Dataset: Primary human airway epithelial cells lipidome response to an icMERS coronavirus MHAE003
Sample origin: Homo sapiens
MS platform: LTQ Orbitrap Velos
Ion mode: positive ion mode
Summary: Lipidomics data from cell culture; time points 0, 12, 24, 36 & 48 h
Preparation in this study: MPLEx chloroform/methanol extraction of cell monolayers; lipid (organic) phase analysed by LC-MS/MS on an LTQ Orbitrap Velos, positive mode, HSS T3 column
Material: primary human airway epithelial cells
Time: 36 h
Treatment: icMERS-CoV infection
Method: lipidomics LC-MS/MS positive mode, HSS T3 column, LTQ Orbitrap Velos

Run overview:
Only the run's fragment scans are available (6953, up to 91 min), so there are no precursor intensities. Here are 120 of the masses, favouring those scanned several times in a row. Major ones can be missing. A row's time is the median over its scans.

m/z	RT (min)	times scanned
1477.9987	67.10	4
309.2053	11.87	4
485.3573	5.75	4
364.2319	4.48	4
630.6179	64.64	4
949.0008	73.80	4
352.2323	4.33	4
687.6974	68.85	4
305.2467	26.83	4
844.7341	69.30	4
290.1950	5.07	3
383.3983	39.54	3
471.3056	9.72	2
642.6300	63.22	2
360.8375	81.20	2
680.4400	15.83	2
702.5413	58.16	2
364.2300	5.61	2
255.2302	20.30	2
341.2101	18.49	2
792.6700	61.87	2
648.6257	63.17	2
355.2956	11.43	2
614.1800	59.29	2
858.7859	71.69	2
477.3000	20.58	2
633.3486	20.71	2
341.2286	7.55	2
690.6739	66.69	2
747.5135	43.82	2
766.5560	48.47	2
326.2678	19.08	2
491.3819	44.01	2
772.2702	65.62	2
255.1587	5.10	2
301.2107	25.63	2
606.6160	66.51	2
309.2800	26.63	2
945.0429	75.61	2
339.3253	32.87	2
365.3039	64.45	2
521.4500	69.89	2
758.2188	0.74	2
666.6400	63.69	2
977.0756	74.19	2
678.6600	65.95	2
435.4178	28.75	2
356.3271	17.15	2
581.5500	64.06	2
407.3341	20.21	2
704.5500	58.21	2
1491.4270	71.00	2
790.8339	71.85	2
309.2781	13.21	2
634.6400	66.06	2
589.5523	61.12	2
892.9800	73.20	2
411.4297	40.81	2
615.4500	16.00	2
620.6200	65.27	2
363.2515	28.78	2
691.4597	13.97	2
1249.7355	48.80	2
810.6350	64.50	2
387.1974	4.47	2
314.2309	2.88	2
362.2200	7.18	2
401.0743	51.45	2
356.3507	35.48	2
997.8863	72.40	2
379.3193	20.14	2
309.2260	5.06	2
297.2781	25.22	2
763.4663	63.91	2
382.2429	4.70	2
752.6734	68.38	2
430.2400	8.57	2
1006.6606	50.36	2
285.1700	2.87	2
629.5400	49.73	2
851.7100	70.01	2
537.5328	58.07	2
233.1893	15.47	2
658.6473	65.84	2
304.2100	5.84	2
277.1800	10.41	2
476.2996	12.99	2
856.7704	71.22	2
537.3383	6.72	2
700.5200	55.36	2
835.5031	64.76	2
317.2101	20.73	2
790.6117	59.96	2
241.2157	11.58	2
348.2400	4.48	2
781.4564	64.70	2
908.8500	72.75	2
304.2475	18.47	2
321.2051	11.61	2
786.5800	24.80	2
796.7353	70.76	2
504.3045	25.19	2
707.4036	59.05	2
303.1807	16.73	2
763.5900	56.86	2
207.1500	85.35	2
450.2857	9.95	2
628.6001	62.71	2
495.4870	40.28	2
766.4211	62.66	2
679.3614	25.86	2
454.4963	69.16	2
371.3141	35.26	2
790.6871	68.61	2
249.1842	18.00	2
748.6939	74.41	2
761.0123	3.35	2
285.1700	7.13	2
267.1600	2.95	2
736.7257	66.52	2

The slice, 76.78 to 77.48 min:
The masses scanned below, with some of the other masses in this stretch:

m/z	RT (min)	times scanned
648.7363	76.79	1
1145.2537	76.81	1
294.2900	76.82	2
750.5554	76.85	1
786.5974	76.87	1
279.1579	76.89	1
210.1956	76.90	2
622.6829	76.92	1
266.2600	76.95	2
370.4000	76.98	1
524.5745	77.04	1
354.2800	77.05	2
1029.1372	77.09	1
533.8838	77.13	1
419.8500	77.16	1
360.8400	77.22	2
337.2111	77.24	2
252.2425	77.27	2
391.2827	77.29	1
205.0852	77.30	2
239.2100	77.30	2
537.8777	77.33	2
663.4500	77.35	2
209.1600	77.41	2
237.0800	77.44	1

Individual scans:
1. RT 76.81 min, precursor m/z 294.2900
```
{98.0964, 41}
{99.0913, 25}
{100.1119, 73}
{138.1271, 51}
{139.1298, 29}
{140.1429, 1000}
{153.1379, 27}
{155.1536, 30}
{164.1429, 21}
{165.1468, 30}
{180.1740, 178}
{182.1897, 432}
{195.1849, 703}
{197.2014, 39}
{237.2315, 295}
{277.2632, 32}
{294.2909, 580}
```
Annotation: Ion C18H36N3+, likely [M+H]+ of C18H35N3; structure open.
Peak formulas, by exact mass:
  m/z 98.0964 C6H12N+
  m/z 100.1119 C6H14N+
  m/z 138.1271 C9H16N+
  m/z 140.1429 C9H18N+
  m/z 180.1740 C12H22N+
  m/z 182.1897 C12H24N+
  m/z 195.1849 C12H23N2+ (C6H13N lost)
  m/z 237.2315 C15H29N2+ (C3H7N lost)
  m/z 294.2909 C18H36N3+ precursor

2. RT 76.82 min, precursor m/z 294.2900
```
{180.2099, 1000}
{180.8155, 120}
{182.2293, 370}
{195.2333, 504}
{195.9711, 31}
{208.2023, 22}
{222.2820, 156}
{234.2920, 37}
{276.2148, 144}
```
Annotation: Ion formula C18H36N3+; adduct and structure open. A better scan would help confirm this. Some main peaks are unassigned, so the spectrum may be mixed.

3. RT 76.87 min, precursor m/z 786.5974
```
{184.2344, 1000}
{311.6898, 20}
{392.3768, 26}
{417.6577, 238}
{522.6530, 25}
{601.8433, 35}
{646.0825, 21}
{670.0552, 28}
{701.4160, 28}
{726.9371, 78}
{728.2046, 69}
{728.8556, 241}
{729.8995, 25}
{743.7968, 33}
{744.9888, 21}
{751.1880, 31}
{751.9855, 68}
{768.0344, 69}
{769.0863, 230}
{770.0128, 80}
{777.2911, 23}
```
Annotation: Best ion formula, uncertain: C44H85NO8P+. Some main peaks are unassigned, so the spectrum may be mixed.

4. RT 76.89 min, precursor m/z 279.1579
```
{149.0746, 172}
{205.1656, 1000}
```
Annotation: Best ion formula, uncertain: C16H23O4+. Another ion of the same compound would help confirm this. Some main peaks are unassigned, so the spectrum may be mixed.

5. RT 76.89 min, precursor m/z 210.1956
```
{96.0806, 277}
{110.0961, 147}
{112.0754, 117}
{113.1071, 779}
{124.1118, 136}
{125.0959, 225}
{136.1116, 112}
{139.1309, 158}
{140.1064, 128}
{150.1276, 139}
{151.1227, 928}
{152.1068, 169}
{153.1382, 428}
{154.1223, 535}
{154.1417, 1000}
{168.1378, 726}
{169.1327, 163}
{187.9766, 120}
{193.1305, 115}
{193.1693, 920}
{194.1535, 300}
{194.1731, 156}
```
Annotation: Ion C12H24N3+, likely [M+H]+ of C12H23N3; structure open. A better scan would help confirm this.
Peak formulas, by exact mass:
  m/z 96.0806 C6H10N+
  m/z 110.0961 C7H12N+
  m/z 113.1071 C6H13N2+ (C6H11N lost)
  m/z 124.1118 C8H14N+ (C4H10N2 lost)
  m/z 136.1116 C9H14N+ (C3H10N2 lost)
  m/z 150.1276 C10H16N+ (C2H8N2 lost)
  m/z 151.1227 C9H15N2+ (C3H9N lost)
  m/z 153.1382 C9H17N2+ (C3H7N lost)
  m/z 193.1693 C12H21N2+ (NH3 lost)

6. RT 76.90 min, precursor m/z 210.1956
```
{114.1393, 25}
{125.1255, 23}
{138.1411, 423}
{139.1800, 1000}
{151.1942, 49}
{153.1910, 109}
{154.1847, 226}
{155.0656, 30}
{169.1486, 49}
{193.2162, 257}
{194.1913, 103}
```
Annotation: Ion formula C12H24N3+; adduct and structure open. A better scan would help confirm this. Some main peaks are unassigned, so the spectrum may be mixed.

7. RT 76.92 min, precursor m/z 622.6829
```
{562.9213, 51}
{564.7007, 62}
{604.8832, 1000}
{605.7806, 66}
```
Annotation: Best ion formula, uncertain: C42H88NO+. A better scan would help confirm this.

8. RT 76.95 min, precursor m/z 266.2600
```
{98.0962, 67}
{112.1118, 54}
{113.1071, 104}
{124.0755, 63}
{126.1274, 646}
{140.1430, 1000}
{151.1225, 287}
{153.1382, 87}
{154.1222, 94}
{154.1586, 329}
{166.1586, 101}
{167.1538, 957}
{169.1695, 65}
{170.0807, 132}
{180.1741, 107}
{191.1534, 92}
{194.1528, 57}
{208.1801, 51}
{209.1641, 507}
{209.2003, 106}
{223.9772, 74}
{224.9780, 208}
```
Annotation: Low-mass fragments fit 169.1695 C10H21N2+, 167.1538 C10H19N2+, 166.1586 C11H20N+, 154.1586 C10H20N+, 153.1382 C9H17N2+, 151.1225 C9H15N2+, 140.1430 C9H18N+, 126.1274 C8H16N+, 113.1071 C6H13N2+, 112.1118 C7H14N+, 98.0962 C6H12N+.

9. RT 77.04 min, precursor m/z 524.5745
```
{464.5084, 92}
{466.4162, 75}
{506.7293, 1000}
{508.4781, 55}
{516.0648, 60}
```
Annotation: Best ion formula, uncertain: C35H74NO+.

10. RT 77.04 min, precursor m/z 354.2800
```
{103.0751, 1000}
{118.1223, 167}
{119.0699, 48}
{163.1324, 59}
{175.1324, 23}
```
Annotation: Low-mass fragments fit 118.1223 C6H16NO+, 103.0751 C5H11O2+.

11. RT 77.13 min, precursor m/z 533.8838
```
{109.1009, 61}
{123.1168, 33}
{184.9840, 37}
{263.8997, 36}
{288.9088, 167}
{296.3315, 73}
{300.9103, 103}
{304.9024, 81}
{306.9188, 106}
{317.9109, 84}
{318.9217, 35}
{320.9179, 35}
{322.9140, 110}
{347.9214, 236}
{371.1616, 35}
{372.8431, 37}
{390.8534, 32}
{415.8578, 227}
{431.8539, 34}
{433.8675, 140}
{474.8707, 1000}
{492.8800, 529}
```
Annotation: Reads as inorganic or metal-containing ion.

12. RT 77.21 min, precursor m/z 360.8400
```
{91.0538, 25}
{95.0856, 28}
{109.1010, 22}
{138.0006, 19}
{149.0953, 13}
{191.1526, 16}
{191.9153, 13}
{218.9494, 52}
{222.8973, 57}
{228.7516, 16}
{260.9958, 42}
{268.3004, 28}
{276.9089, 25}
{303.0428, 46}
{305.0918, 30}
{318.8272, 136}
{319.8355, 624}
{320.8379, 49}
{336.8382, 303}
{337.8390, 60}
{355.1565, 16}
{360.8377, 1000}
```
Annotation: Reads as inorganic or metal-containing ion.

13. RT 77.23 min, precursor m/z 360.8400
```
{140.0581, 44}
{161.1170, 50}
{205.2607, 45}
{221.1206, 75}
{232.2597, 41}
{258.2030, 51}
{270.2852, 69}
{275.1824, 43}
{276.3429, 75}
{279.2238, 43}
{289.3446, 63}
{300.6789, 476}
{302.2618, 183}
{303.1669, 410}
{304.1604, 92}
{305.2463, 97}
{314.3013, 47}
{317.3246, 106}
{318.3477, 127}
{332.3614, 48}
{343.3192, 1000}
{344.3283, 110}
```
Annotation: Reads as inorganic or metal-containing ion. A better scan would help confirm this.

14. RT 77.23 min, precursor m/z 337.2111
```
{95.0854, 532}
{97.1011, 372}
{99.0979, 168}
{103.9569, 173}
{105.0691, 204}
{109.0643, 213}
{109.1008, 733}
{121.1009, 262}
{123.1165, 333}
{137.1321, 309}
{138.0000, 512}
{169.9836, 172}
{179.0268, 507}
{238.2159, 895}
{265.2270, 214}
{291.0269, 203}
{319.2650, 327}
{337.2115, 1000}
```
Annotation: Best ion formula, uncertain: C18H29N2O4+.
Peak formulas, by exact mass:
  m/z 95.0854 C7H11+
  m/z 97.1011 C7H13+
  m/z 105.0691 C8H9+
  m/z 109.0643 C7H9O+
  m/z 109.1008 C8H13+
  m/z 121.1009 C9H13+
  m/z 123.1165 C9H15+
  m/z 137.1321 C10H17+
  m/z 238.2159 C15H28NO+ (C3HNO3 lost)
  m/z 265.2270 C16H29N2O+ (C2O3 lost)
  m/z 337.2115 C18H29N2O4+ precursor
Chance of each structure for C18H28N2O4 [M+H]+:
  CC1CCCCC2(CC1)CCN(C(=O)ON1C(=O)CCC1=O)CC2: 11%
  something else: 89%

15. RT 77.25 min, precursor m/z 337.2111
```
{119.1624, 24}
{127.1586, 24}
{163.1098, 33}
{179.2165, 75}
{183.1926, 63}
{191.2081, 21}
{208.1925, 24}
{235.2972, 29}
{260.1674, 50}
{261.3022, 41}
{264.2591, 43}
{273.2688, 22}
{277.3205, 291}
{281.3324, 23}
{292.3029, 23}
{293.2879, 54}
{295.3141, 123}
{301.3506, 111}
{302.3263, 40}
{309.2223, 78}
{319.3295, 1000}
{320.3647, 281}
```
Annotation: Best ion formula, uncertain: C18H29N2O4+. A better scan would help confirm this. Some main peaks are unassigned, so the spectrum may be mixed.

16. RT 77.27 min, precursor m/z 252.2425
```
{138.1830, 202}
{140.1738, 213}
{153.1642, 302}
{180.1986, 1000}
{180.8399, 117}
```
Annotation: Ion formula C15H30N3+; adduct and structure open. A better scan would help confirm this. Some main peaks are unassigned, so the spectrum may be mixed.

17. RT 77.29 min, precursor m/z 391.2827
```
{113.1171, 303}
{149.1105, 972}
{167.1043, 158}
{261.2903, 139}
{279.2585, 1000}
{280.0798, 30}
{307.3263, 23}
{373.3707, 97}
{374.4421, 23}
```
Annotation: Best ion formula, uncertain: C24H39O4+. A better scan would help confirm this. Some main peaks are unassigned, so the spectrum may be mixed.

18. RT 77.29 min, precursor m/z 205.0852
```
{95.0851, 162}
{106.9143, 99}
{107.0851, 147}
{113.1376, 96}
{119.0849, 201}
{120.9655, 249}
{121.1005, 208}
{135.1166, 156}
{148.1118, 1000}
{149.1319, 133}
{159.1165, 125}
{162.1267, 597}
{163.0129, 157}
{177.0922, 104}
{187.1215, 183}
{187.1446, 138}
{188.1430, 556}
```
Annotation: Best ion formula, uncertain: C12H13O3+. A better scan would help confirm this.

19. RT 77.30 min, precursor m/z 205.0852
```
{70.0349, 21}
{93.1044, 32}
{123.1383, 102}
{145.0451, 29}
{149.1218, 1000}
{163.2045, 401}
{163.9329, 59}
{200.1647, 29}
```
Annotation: Best ion formula, uncertain: C12H13O3+. Some main peaks are unassigned, so the spectrum may be mixed.

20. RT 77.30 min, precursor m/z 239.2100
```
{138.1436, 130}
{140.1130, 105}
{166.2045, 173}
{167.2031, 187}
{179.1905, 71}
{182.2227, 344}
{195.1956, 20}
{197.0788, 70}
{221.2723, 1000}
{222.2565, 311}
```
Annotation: Ion formula C14H27N2O+; adduct and structure open. A better scan would help confirm this. Some main peaks are unassigned, so the spectrum may be mixed.

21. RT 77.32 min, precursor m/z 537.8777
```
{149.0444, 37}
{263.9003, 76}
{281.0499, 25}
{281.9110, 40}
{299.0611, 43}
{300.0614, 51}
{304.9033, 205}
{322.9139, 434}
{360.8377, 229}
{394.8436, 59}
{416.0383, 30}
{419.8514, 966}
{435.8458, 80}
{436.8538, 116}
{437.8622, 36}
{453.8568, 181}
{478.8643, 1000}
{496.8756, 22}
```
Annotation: Reads as inorganic or metal-containing ion.

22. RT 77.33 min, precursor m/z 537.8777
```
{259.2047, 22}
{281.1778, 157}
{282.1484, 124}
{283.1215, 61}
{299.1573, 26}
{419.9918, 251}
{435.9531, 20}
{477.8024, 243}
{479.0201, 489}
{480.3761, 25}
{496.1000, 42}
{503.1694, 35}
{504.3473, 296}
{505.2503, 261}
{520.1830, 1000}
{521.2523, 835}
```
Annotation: Reads as inorganic or metal-containing ion. A better scan would help confirm this.

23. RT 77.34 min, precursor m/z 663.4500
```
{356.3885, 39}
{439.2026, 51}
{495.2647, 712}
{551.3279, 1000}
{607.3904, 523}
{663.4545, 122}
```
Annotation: [M+H]+ of C42H63O4P, probably Tris(2,4-di-tert-butylphenyl)phosphate, CC(C)(C)c1ccc(OP(=O)(Oc2ccc(C(C)(C)C)cc2C(C)(C)C)Oc2ccc(C(C)(C)C)cc2C(C)(C)C)c(C(C)(C)C)c1. Class: Organic phosphoric acids and derivatives.
Peak formulas, by exact mass:
  m/z 439.2026 C26H32O4P+
  m/z 495.2647 C30H40O4P+
  m/z 551.3279 C34H48O4P+
  m/z 607.3904 C38H56O4P+ (C4H8 lost)
  m/z 663.4545 C42H64O4P+ precursor
Chance of each structure for C42H63O4P [M+H]+:
  Tris(2,4-di-tert-butylphenyl)phosphate, CC(C)(C)c1ccc(OP(=O)(Oc2ccc(C(C)(C)C)cc2C(C)(C)C)Oc2ccc(C(C)(C)C)cc2C(C)(C)C)c(C(C)(C)C)c1: 80%
  tris(3,5-ditert-butylphenyl) phosphate, CC(C)(C)c1cc(OP(=O)(Oc2cc(C(C)(C)C)cc(C(C)(C)C)c2)Oc2cc(C(C)(C)C)cc(C(C)(C)C)c2)cc(C(C)(C)C)c1: 4%
  something else: 16%

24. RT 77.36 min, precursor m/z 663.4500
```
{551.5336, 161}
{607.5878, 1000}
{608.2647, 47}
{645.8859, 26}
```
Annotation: Ion formula C42H64O4P+; adduct and structure open. A better scan would help confirm this. Some main peaks are unassigned, so the spectrum may be mixed.

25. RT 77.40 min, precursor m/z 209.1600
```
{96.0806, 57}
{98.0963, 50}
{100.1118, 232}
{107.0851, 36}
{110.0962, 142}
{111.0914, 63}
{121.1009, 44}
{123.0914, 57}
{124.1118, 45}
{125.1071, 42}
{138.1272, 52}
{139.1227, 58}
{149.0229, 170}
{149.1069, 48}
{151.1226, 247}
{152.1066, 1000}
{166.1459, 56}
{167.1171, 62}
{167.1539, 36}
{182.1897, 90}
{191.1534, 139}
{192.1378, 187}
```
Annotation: No confident match or formula.

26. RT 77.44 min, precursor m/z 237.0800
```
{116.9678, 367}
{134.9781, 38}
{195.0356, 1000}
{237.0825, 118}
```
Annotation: Reads as inorganic or metal-containing ion.

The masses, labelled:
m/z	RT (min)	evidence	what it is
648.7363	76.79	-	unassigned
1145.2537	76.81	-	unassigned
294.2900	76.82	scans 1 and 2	probably C18H35N3 [M+H]+
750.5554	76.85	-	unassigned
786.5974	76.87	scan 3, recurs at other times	tentatively C44H85NO8P+ (the spectrum may be mixed) (perhaps background, or a peak's tail)
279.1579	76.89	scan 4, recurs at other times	tentatively C16H23O4+ (the spectrum may be mixed) (perhaps background, or a peak's tail)
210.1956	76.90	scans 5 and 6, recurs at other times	probably C12H23N3 [M+H]+ (perhaps background, or a peak's tail)
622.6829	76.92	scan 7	tentatively C42H88NO+
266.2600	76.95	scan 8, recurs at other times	unassigned (perhaps background, or a peak's tail)
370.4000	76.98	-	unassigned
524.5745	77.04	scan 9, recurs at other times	tentatively C35H74NO+ (perhaps background, or a peak's tail)
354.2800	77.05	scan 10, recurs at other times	unassigned (perhaps background, or a peak's tail)
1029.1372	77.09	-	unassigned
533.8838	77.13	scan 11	probably an inorganic or metal-containing ion
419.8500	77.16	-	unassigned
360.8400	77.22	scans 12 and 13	probably an inorganic or metal-containing ion
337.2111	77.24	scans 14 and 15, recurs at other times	tentatively C18H29N2O4+ (perhaps background, or a peak's tail)
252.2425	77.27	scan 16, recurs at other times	probably C15H30N3+ (the spectrum may be mixed) (perhaps background, or a peak's tail)
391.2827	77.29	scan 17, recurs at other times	tentatively C24H39O4+ (the spectrum may be mixed) (perhaps background, or a peak's tail)
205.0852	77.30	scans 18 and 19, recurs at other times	tentatively C12H13O3+ (perhaps background, or a peak's tail)
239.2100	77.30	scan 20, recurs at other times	probably C14H27N2O+ (the spectrum may be mixed) (perhaps background, or a peak's tail)
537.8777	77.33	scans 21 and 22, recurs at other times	probably an inorganic or metal-containing ion (perhaps background, or a peak's tail)
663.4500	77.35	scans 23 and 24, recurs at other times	likely Tris(2,4-di-tert-butylphenyl)phosphate, C42H63O4P [M+H]+, usually a lab contaminant (perhaps background, or a peak's tail)
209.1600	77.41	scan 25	unassigned
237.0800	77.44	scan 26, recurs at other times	probably an inorganic or metal-containing ion (perhaps background, or a peak's tail)